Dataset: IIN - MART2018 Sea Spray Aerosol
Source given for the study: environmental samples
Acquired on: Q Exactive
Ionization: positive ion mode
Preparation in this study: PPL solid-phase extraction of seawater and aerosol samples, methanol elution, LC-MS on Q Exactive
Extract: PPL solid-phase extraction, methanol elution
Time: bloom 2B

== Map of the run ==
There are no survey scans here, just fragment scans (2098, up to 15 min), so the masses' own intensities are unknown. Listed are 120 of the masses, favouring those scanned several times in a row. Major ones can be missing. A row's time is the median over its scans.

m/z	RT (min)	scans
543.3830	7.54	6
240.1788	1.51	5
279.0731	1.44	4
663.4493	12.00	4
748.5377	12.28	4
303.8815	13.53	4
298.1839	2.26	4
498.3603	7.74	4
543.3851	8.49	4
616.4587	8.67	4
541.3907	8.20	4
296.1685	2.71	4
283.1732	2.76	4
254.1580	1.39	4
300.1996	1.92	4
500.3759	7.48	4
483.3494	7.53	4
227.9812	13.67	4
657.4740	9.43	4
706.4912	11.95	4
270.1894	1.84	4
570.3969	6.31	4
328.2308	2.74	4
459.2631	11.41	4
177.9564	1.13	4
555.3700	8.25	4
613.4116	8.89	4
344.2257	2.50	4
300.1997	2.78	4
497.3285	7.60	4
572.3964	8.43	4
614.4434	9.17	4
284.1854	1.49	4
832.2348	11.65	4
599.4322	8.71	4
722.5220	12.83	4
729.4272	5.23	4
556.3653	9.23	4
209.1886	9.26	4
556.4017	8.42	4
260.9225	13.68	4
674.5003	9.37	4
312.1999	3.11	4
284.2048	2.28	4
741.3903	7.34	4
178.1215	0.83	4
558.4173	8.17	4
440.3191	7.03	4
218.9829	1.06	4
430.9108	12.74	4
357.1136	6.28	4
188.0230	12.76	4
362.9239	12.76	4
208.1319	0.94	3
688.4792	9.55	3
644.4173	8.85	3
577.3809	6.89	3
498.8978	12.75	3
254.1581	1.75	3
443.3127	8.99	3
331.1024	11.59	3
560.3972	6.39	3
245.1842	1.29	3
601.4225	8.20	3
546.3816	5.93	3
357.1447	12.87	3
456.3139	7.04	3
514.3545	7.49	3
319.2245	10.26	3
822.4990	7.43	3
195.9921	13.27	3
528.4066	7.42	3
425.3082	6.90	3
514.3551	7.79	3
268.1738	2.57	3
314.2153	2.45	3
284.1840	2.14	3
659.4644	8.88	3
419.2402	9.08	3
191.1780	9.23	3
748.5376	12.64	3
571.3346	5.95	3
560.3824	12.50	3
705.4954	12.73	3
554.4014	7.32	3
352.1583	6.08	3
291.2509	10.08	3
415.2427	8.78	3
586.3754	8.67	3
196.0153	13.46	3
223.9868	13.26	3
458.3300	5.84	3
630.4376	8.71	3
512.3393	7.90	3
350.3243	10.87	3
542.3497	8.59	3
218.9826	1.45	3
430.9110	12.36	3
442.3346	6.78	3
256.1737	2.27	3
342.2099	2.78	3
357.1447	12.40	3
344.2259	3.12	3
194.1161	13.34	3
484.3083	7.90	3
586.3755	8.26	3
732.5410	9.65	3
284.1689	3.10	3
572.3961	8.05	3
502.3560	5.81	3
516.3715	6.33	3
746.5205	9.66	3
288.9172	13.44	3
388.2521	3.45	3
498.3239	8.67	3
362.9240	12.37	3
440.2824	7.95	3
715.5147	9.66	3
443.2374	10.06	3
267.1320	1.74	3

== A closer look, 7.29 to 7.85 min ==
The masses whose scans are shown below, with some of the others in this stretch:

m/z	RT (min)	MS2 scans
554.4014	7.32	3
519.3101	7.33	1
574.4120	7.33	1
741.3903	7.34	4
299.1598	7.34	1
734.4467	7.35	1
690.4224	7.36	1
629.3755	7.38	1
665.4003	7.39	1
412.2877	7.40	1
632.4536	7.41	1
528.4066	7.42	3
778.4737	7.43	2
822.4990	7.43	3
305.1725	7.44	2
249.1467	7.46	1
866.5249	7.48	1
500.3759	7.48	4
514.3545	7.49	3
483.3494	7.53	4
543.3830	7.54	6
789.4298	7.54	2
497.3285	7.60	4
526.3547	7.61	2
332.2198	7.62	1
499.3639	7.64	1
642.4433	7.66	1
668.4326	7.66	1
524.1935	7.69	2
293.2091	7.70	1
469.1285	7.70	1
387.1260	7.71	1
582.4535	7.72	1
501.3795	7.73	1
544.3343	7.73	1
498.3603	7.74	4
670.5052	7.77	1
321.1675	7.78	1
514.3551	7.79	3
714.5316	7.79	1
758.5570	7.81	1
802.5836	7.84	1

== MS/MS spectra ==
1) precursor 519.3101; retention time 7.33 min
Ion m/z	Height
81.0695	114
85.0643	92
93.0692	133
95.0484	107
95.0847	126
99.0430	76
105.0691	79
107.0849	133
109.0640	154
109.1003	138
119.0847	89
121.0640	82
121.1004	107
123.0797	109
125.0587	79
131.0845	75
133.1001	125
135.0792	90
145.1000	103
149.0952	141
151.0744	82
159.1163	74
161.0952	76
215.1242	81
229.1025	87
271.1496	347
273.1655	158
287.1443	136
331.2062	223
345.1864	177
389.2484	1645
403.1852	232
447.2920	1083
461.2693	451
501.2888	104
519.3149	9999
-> Small ions: 151.0744 C9H11O2+, 149.0952 C10H13O+, 145.1000 C11H13+, 135.0792 C9H11O+, 133.1001 C10H13+, 123.0797 C8H11O+, 121.1004 C9H13+, 119.0847 C9H11+, 109.1003 C8H13+, 109.0640 C7H9O+, 107.0849 C8H11+, 95.0847 C7H11+, 95.0484 C6H7O+, 93.0692 C7H9+, 85.0643 C5H9O+, 81.0695 C6H9+. Formula: undetermined. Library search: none.

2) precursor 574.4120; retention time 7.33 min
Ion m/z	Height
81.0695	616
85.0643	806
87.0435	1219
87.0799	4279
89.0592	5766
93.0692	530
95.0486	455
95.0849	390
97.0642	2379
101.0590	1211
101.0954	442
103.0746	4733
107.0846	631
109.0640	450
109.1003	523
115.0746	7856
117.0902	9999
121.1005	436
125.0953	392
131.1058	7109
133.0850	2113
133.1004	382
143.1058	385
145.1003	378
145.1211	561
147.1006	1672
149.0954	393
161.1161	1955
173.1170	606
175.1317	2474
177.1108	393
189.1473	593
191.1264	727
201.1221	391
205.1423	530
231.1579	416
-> Ion C27H60NO11+, likely [M+NH4]+ of C27H56O11; structure open. (p = 0.94).
Structure candidates for C27H56O11 [M+NH4]+, most likely first:
- 16% CCCCOCCOCCOCCOCCOCCOCCOCCOCCOCCOCCOCCC
- 7% CCCCOCCOCCOCCOCCOCCOCCOCCOCCOCCOCCOC(C)C
- 77% other
Assigned peaks:
- 81.0695 = C6H9+
- 85.0643 = C5H9O+
- 87.0435 = C4H7O2+
- 87.0799 = C5H11O+
- 89.0592 = C4H9O2+
- 93.0692 = C7H9+
- 95.0486 = C6H7O+
- 97.0642 = C6H9O+
- 101.0590 = C5H9O2+
- 101.0954 = C6H13O+
- 103.0746 = C5H11O2+
- 107.0846 = C8H11+
- 109.0640 = C7H9O+
- 109.1003 = C8H13+
- 115.0746 = C6H11O2+
- 117.0902 = C6H13O2+
- 121.1005 = C9H13+
- 131.1058 = C7H15O2+
- 133.0850 = C6H13O3+
- 145.1211 = C8H17O2+
- 147.1006 = C7H15O3+
- 161.1161 = C8H17O3+
- 173.1170 = C9H17O3+
- 175.1317 = C9H19O3+
- 189.1473 = C10H21O3+
- 191.1264 = C9H19O4+
- 205.1423 = C10H21O4+
- 231.1579 = C12H23O4+

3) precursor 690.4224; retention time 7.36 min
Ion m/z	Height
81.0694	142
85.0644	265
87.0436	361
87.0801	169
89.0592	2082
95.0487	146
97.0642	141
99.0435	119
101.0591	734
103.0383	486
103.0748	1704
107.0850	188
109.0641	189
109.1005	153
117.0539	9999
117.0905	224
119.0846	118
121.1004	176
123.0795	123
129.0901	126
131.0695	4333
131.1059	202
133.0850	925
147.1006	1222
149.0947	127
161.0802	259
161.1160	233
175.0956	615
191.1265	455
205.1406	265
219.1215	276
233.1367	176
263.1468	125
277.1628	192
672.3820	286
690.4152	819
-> Best ion formula, uncertain: C31H64NO15+. The call may need more than this one scan. (p = 0.61).
Structure candidates for C31H60O15 [M+NH4]+, most likely first:
- 11% O=C(O)CCCCCCCC(=O)OCCOCCOCCOCCOCCOCCOCCOCCOCCOCCOCCO (in silico)
- 89% other
Assigned peaks:
- 89.0592 = C4H9O2+
- 101.0591 = C5H9O2+
- 103.0383 = C4H7O3+
- 103.0748 = C5H11O2+
- 117.0539 = C5H9O3+
- 131.0695 = C6H11O3+
- 133.0850 = C6H13O3+
- 147.1006 = C7H15O3+
- 175.0956 = C8H15O4+
- 191.1265 = C9H19O4+
- 690.4152 = C31H64NO15+ precursor

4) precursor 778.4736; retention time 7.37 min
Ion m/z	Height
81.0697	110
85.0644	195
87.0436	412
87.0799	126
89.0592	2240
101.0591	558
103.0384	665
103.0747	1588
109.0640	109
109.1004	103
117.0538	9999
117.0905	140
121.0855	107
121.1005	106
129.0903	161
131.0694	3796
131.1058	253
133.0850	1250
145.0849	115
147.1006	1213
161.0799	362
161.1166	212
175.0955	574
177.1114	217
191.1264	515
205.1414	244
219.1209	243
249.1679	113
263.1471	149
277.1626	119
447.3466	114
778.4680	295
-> Ion C35H72NO17+, likely [M+NH4]+ of C35H68O17; structure open. (p = 0.98).
Structure candidates for C35H68O17 [M+NH4]+, most likely first:
- 29% COC(=O)CCOCCOCCOCCOCCOCCOCCOCCOCCOCCOCCOCCOCCOCCC(=O)OC(C)(C)C
- 15% CCOC(=O)CCOCCOCCOCCOCCOCCOCCOCCOCCOCCOCCOCCOCCOCC(=O)OC(C)(C)C
- 4% CCOC(=O)COCCOCCOCCOCCOCCOCCOCCOCCOCCOCCOCCOCCOCCC(=O)OC(C)(C)C (in silico)
- 52% other
Assigned peaks:
- 87.0436 = C4H7O2+
- 89.0592 = C4H9O2+
- 101.0591 = C5H9O2+
- 103.0384 = C4H7O3+
- 103.0747 = C5H11O2+
- 117.0538 = C5H9O3+
- 131.0694 = C6H11O3+
- 133.0850 = C6H13O3+
- 147.1006 = C7H15O3+
- 175.0955 = C8H15O4+
- 191.1264 = C9H19O4+
- 778.4680 = C35H72NO17+ precursor

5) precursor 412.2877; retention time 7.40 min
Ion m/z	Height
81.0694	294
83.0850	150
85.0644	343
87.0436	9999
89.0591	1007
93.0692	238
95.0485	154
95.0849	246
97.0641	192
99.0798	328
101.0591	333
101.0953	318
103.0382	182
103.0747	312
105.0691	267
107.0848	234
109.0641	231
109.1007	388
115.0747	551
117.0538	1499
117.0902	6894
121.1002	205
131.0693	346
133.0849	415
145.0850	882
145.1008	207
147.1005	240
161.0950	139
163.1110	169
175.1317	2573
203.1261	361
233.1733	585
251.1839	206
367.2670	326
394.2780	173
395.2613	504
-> Ion C19H42NO8+, likely [M+NH4]+ of C19H38O8; structure open. (p = 0.94).
Structure candidates for C19H38O8 [M+NH4]+, most likely first:
- 14% CC(O)COC(C)COC(C)COC(C)COC(C)COC(C)COC=O (in silico)
- 6% CC(COC(C)COC(C)COC(C)COC(C)COC(C)CO)OC=O (in silico)
- 80% other
Assigned peaks:
- 87.0436 = C4H7O2+
- 89.0591 = C4H9O2+
- 115.0747 = C6H11O2+
- 117.0538 = C5H9O3+
- 117.0902 = C6H13O2+
- 133.0849 = C6H13O3+
- 145.0850 = C7H13O3+
- 175.1317 = C9H19O3+
- 233.1733 = C12H25O4+ loss of C7H17NO4
- 395.2613 = C19H39O8+ loss of NH3

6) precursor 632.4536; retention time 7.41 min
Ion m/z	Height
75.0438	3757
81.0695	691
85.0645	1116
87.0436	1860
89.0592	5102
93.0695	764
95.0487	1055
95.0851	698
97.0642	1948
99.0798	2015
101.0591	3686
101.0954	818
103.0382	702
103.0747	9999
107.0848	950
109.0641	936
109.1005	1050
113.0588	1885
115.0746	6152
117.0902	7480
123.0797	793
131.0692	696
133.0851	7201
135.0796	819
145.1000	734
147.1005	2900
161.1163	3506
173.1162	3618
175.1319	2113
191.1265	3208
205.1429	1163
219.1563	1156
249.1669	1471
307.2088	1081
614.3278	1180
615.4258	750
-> Ion C30H66NO12+, likely [M+NH4]+ of C30H62O12; structure open. (p = 0.96).
Assigned peaks:
- 75.0438 = C3H7O2+
- 81.0695 = C6H9+
- 85.0645 = C5H9O+
- 87.0436 = C4H7O2+
- 89.0592 = C4H9O2+
- 93.0695 = C7H9+
- 95.0487 = C6H7O+
- 95.0851 = C7H11+
- 97.0642 = C6H9O+
- 99.0798 = C6H11O+
- 101.0591 = C5H9O2+
- 101.0954 = C6H13O+
- 103.0382 = C4H7O3+
- 103.0747 = C5H11O2+
- 107.0848 = C8H11+
- 109.0641 = C7H9O+
- 109.1005 = C8H13+
- 113.0588 = C6H9O2+
- 115.0746 = C6H11O2+
- 117.0902 = C6H13O2+
- 123.0797 = C8H11O+
- 131.0692 = C6H11O3+
- 133.0851 = C6H13O3+
- 135.0796 = C9H11O+
- 145.1000 = C11H13+
- 147.1005 = C7H15O3+
- 161.1163 = C8H17O3+
- 173.1162 = C9H17O3+
- 175.1319 = C9H19O3+
- 191.1265 = C9H19O4+
- 205.1429 = C10H21O4+
- 307.2088 = C15H31O6+
- 615.4258 = C30H63O12+ loss of NH3

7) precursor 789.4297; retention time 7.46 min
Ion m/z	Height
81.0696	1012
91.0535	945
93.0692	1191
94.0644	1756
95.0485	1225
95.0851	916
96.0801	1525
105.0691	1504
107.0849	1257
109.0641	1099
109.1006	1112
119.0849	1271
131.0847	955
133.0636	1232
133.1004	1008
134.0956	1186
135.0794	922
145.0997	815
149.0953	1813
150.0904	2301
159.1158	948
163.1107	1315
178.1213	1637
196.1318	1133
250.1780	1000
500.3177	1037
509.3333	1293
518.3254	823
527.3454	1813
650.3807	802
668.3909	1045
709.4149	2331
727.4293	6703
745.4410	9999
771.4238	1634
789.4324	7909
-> Losses from the precursor: CO2 to 745.4410. Small ions: 163.1107 C11H15O+, 159.1158 C12H15+, 150.0904 C9H12NO+, 149.0953 C10H13O+, 145.0997 C11H13+, 135.0794 C9H11O+, 134.0956 C9H12N+, 133.1004 C10H13+, 131.0847 C10H11+, 119.0849 C9H11+, 109.1006 C8H13+, 109.0641 C7H9O+, 107.0849 C8H11+, 105.0691 C8H9+, 96.0801 C6H10N+, 95.0851 C7H11+, 95.0485 C6H7O+, 94.0644 C6H8N+, 93.0692 C7H9+, 91.0535 C7H7+, 81.0696 C6H9+. Formula: undetermined. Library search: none.

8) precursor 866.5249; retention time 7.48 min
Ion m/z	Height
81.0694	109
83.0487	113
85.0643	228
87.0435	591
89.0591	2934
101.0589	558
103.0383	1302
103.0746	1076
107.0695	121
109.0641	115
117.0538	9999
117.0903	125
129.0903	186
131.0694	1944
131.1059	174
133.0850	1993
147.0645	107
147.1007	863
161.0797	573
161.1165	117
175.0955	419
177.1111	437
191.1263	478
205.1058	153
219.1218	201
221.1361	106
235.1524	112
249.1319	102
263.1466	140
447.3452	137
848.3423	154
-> Small ions: 161.0797 C7H13O4+, 147.1007 C7H15O3+, 133.0850 C6H13O3+, 131.0694 C6H11O3+, 117.0538 C5H9O3+, 103.0746 C5H11O2+, 103.0383 C4H7O3+, 101.0589 C5H9O2+, 89.0591 C4H9O2+, 87.0435 C4H7O2+. Often a marker: 133.0850 (polyethylene glycol unit), 89.0591 (polyethylene glycol unit); isomers are possible. Formula: undetermined. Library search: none.

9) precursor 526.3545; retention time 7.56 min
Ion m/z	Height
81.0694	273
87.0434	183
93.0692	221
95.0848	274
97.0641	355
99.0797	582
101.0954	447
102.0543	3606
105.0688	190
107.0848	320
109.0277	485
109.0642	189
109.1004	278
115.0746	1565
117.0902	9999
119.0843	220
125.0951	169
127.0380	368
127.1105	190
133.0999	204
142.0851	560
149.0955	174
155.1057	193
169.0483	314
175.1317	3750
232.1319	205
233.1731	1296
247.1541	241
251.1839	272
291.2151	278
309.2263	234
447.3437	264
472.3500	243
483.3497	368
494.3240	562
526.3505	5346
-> Tentative formulas, best first: C25H52NO10+ 0.59. Under C25H52NO10+: fragment formulas: 233.1731 C12H25O4+, 175.1317 C9H19O3+, 117.0902 C6H13O2+, 115.0746 C6H11O2+, 109.0277 C6H5O2+, 101.0954 C6H13O+, 99.0797 C6H11O+. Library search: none.

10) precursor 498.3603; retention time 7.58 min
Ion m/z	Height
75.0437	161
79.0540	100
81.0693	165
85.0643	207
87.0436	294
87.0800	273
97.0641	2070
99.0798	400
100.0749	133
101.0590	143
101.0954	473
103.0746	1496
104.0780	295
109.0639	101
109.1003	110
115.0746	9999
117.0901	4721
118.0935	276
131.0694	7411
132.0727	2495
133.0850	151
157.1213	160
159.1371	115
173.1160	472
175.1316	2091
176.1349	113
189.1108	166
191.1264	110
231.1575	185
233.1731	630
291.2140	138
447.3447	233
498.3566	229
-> Ion C24H52NO9+, likely [M+NH4]+ of C24H48O9; structure open. (p = 0.74).
Assigned peaks:
- 97.0641 = C6H9O+
- 101.0954 = C6H13O+
- 103.0746 = C5H11O2+
- 115.0746 = C6H11O2+
- 117.0901 = C6H13O2+
- 131.0694 = C6H11O3+
- 173.1160 = C9H17O3+
- 175.1316 = C9H19O3+
- 233.1731 = C12H25O4+
- 498.3566 = C24H52NO9+ precursor

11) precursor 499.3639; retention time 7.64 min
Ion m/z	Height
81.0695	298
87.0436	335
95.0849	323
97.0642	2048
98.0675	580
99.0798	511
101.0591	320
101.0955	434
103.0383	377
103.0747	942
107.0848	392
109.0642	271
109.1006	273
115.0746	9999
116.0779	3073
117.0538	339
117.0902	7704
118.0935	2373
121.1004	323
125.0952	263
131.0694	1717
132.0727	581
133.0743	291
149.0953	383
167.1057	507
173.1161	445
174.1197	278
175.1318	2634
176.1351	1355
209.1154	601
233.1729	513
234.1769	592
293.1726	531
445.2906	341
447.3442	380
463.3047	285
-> Best ion formula, uncertain: C24H52NO9+. What was isolated is the M+1 isotope of that ion. (p = 0.68)

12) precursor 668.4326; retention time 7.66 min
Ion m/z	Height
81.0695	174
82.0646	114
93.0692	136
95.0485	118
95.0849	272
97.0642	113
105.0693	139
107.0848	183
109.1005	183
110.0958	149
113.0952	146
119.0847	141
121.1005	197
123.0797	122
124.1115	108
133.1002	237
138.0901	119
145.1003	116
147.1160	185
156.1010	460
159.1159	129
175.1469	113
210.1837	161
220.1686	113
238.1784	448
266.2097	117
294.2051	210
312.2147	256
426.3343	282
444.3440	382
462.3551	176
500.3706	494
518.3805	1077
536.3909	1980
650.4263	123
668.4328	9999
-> Best ion formula, uncertain: C36H62NO10+. (p = 0.75).
Assigned peaks:
- 81.0695 = C6H9+
- 82.0646 = C5H8N+
- 93.0692 = C7H9+
- 95.0485 = C6H7O+
- 95.0849 = C7H11+
- 97.0642 = C6H9O+
- 105.0693 = C8H9+
- 107.0848 = C8H11+
- 109.1005 = C8H13+
- 110.0958 = C7H12N+
- 113.0952 = C7H13O+
- 119.0847 = C9H11+
- 121.1005 = C9H13+
- 123.0797 = C8H11O+
- 124.1115 = C8H14N+
- 133.1002 = C10H13+
- 138.0901 = C8H12NO+
- 145.1003 = C11H13+
- 147.1160 = C11H15+
- 156.1010 = C8H14NO2+
- 159.1159 = C12H15+
- 175.1469 = C13H19+
- 210.1837 = C13H24NO+
- 220.1686 = C14H22NO+
- 238.1784 = C14H24NO2+
- 266.2097 = C16H28NO2+
- 294.2051 = C17H28NO3+
- 312.2147 = C17H30NO4+
- 426.3343 = C28H44NO2+
- 444.3440 = C28H46NO3+
- 462.3551 = C28H48NO4+
- 500.3706 = C31H50NO4+ loss of C5H12O6
- 518.3805 = C31H52NO5+ loss of C5H10O5
- 536.3909 = C31H54NO6+ loss of C5H8O4
- 668.4328 = C36H62NO10+ precursor

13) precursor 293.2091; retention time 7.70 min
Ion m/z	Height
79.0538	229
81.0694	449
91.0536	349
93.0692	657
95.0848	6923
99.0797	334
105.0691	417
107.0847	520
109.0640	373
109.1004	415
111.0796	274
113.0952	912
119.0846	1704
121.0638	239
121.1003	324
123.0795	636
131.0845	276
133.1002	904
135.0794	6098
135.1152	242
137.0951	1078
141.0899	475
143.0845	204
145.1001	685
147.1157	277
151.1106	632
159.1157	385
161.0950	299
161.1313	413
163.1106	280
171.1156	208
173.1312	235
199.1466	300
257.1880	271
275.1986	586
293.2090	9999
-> The ion is C18H29O3+. (p = 1.00).
Assigned peaks:
- 81.0694 = C6H9+
- 91.0536 = C7H7+
- 93.0692 = C7H9+
- 95.0848 = C7H11+ loss of C11H18O3
- 99.0797 = C6H11O+ loss of C12H18O2
- 105.0691 = C8H9+ loss of C10H20O3
- 107.0847 = C8H11+ loss of C10H18O3
- 109.0640 = C7H9O+ loss of C11H20O2
- 109.1004 = C8H13+ loss of C10H16O3
- 113.0952 = C7H13O+ loss of C11H16O2
- 119.0846 = C9H11+ loss of C9H18O3
- 121.1003 = C9H13+ loss of C9H16O3
- 123.0795 = C8H11O+ loss of C10H18O2
- 133.1002 = C10H13+ loss of C8H16O3
- 135.0794 = C9H11O+ loss of C9H18O2
- 137.0951 = C9H13O+ loss of C9H16O2
- 141.0899 = C8H13O2+ loss of C10H16O
- 145.1001 = C11H13+ loss of C7H16O3
- 151.1106 = C10H15O+ loss of C8H14O2
- 159.1157 = C12H15+ loss of C6H14O3
- 161.0950 = C11H13O+ loss of C7H16O2
- 161.1313 = C12H17+ loss of C6H12O3
- 163.1106 = C11H15O+ loss of C7H14O2
- 199.1466 = C15H19+
- 275.1986 = C18H27O2+ loss of H2O
- 293.2090 = C18H29O3+ precursor

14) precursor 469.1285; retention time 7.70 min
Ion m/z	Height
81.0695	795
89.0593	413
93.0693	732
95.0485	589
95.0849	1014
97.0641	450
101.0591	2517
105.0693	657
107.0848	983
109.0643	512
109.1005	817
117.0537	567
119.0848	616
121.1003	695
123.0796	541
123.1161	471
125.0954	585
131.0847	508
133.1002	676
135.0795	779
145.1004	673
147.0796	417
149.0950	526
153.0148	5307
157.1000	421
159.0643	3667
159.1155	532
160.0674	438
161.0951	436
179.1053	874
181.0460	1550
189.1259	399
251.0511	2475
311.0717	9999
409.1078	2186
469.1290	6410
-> Ion C19H26NaO12+, likely [M+Na]+ of C19H26O12; structure open. (p = 0.96).
Assigned peaks:
- 81.0695 = C6H9+
- 89.0593 = C4H9O2+
- 93.0693 = C7H9+
- 95.0485 = C6H7O+
- 95.0849 = C7H11+
- 97.0641 = C6H9O+
- 101.0591 = C5H9O2+
- 105.0693 = C8H9+
- 107.0848 = C8H11+
- 109.0643 = C7H9O+
- 109.1005 = C8H13+
- 117.0537 = C5H9O3+
- 119.0848 = C9H11+
- 121.1003 = C9H13+
- 123.0796 = C8H11O+
- 123.1161 = C9H15+
- 125.0954 = C8H13O+
- 131.0847 = C10H11+
- 133.1002 = C10H13+
- 135.0795 = C9H11O+
- 145.1004 = C11H13+
- 147.0796 = C10H11O+
- 149.0950 = C10H13O+
- 153.0148 = C5H6NaO4+
- 157.1000 = C12H13+
- 159.0643 = C7H11O4+
- 159.1155 = C12H15+
- 161.0951 = C11H13O+
- 179.1053 = C11H15O2+
- 181.0460 = C7H10NaO4+
- 251.0511 = C10H12NaO6+
- 311.0717 = C12H16NaO8+ loss of C7H10O4
- 409.1078 = C17H22NaO10+ loss of C2H4O2
- 469.1290 = C19H26NaO12+ precursor

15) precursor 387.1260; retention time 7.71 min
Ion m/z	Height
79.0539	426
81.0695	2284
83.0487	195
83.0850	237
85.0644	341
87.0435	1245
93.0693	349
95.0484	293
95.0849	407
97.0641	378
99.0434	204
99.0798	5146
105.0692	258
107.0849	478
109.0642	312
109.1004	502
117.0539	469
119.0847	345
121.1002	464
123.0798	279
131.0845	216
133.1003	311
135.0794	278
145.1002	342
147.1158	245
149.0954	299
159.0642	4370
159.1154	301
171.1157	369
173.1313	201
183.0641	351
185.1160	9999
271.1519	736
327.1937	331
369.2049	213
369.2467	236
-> Best formula C17H22O10 as [M+H]+; not identified further.
Assigned peaks:
- 79.0539 = C6H7+
- 81.0695 = C6H9+
- 87.0435 = C4H7O2+
- 95.0849 = C7H11+
- 99.0798 = C6H11O+
- 107.0849 = C8H11+
- 109.1004 = C8H13+
- 117.0539 = C5H9O3+
- 121.1002 = C9H13+
- 159.0642 = C7H11O4+
- 185.1160 = C10H17O3+
- 271.1519 = C14H23O5+ loss of C3O5

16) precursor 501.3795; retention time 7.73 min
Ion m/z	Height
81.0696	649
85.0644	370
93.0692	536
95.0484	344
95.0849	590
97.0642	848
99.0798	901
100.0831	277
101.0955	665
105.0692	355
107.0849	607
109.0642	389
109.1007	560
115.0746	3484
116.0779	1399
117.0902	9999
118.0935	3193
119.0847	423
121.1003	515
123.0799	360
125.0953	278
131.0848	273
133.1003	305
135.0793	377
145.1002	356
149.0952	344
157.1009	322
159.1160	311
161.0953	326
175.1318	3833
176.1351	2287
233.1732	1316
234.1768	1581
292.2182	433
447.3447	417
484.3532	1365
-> Losses from the precursor: NH3 to 484.3532. Small ions: 121.1003 C9H13+, 117.0902 C6H13O2+, 115.0746 C6H11O2+, 109.1007 C8H13+, 107.0849 C8H11+, 101.0955 C6H13O+, 99.0798 C6H11O+, 97.0642 C6H9O+, 95.0849 C7H11+, 93.0692 C7H9+, 81.0696 C6H9+. Tentative formulas, best first: C26H53N4O3S+ 0.23. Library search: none.

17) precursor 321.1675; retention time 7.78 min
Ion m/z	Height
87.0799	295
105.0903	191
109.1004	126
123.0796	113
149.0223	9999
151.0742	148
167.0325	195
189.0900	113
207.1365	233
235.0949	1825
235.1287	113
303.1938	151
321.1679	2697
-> Best ion formula, uncertain: C18H25O5+. (p = 0.83).
Structure candidates, most likely first:
- 6% bis(3-hydroxy-2,2-dimethylpropyl) benzene-1,2-dicarboxylate, CC(C)(CO)COC(=O)c1ccccc1C(=O)OCC(C)(C)CO as [M+H-H2O]+
- 4% O=C1OCCCCCOCCCCCOC(=O)c2ccccc21 as [M+H]+ (in silico)
- 90% other
Assigned peaks:
- 149.0223 = C8H5O3+ loss of C10H20O2
- 235.0949 = C13H15O4+ loss of C5H10O
- 321.1679 = C18H25O5+ precursor

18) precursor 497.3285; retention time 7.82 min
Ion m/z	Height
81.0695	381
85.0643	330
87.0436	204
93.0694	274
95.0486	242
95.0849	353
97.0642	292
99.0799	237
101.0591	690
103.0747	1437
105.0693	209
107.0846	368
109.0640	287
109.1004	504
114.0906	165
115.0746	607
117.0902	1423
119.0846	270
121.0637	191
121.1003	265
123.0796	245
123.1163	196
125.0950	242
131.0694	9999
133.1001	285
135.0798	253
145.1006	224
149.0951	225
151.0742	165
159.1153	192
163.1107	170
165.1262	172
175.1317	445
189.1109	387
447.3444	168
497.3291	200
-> Best ion formula, uncertain: C24H49O10+. (p = 0.84).
Assigned peaks:
- 101.0591 = C5H9O2+
- 103.0747 = C5H11O2+
- 109.1004 = C8H13+
- 115.0746 = C6H11O2+
- 117.0902 = C6H13O2+
- 131.0694 = C6H11O3+
- 175.1317 = C9H19O3+
- 497.3291 = C24H49O10+ precursor

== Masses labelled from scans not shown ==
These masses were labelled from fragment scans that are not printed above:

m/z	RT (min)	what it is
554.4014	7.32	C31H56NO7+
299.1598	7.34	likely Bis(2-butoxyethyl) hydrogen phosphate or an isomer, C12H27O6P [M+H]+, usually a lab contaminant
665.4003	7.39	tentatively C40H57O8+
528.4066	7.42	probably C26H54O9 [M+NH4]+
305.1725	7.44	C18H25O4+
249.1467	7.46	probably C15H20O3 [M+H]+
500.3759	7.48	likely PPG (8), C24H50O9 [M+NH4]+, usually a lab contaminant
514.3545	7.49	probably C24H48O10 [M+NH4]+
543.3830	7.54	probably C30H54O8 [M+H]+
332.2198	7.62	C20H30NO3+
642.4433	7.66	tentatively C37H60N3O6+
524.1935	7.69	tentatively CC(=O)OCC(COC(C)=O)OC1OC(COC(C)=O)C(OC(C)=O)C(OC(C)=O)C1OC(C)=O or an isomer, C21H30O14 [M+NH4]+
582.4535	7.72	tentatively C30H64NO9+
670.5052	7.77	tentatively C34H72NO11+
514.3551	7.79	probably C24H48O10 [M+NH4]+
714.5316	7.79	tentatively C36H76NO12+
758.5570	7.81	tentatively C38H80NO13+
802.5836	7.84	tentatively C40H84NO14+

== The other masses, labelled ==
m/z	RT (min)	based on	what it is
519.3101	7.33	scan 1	not assigned
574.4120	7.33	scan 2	probably C27H56O11 [M+NH4]+, in a PEG-type series, so probably a contaminant
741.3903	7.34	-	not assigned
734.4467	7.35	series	likely a PEG-type polymer or detergent, one of a series with steps of C2H4O
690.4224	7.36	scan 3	tentatively C31H64NO15+, in a PEG-type series, so probably a contaminant
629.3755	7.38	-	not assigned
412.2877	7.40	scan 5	probably C19H38O8 [M+NH4]+
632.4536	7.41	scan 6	probably C30H62O12 [M+NH4]+
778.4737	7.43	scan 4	probably C35H68O17 [M+NH4]+, in a PEG-type series, so probably a contaminant
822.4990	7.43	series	likely a PEG-type polymer or detergent, one of a series with steps of C2H4O
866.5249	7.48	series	likely a PEG-type polymer or detergent, one of a series with steps of C2H4O
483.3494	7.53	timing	probably [M+H]+ of the molecule that gives 500.3759 (likely PPG (8)), usually a lab contaminant
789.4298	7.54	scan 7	not assigned
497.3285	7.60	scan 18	tentatively C24H49O10+
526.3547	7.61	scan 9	not assigned
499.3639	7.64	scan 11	perhaps an isotope peak of C24H52NO9+
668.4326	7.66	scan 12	tentatively C36H62NO10+
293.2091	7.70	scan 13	C18H29O3+
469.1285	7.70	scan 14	probably C19H26O12 [M+Na]+
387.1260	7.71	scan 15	probably C17H22O10 [M+H]+
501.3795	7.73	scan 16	not assigned
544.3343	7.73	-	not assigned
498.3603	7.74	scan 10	probably C24H48O9 [M+NH4]+
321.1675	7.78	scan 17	tentatively C18H25O5+

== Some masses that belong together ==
- At 7.48 min, 2 masses probably come from one molecule, likely PPG (8) (C24H50O9), usually a lab contaminant: 500.3759 [M+NH4]+ and 483.3494 [M+H]+.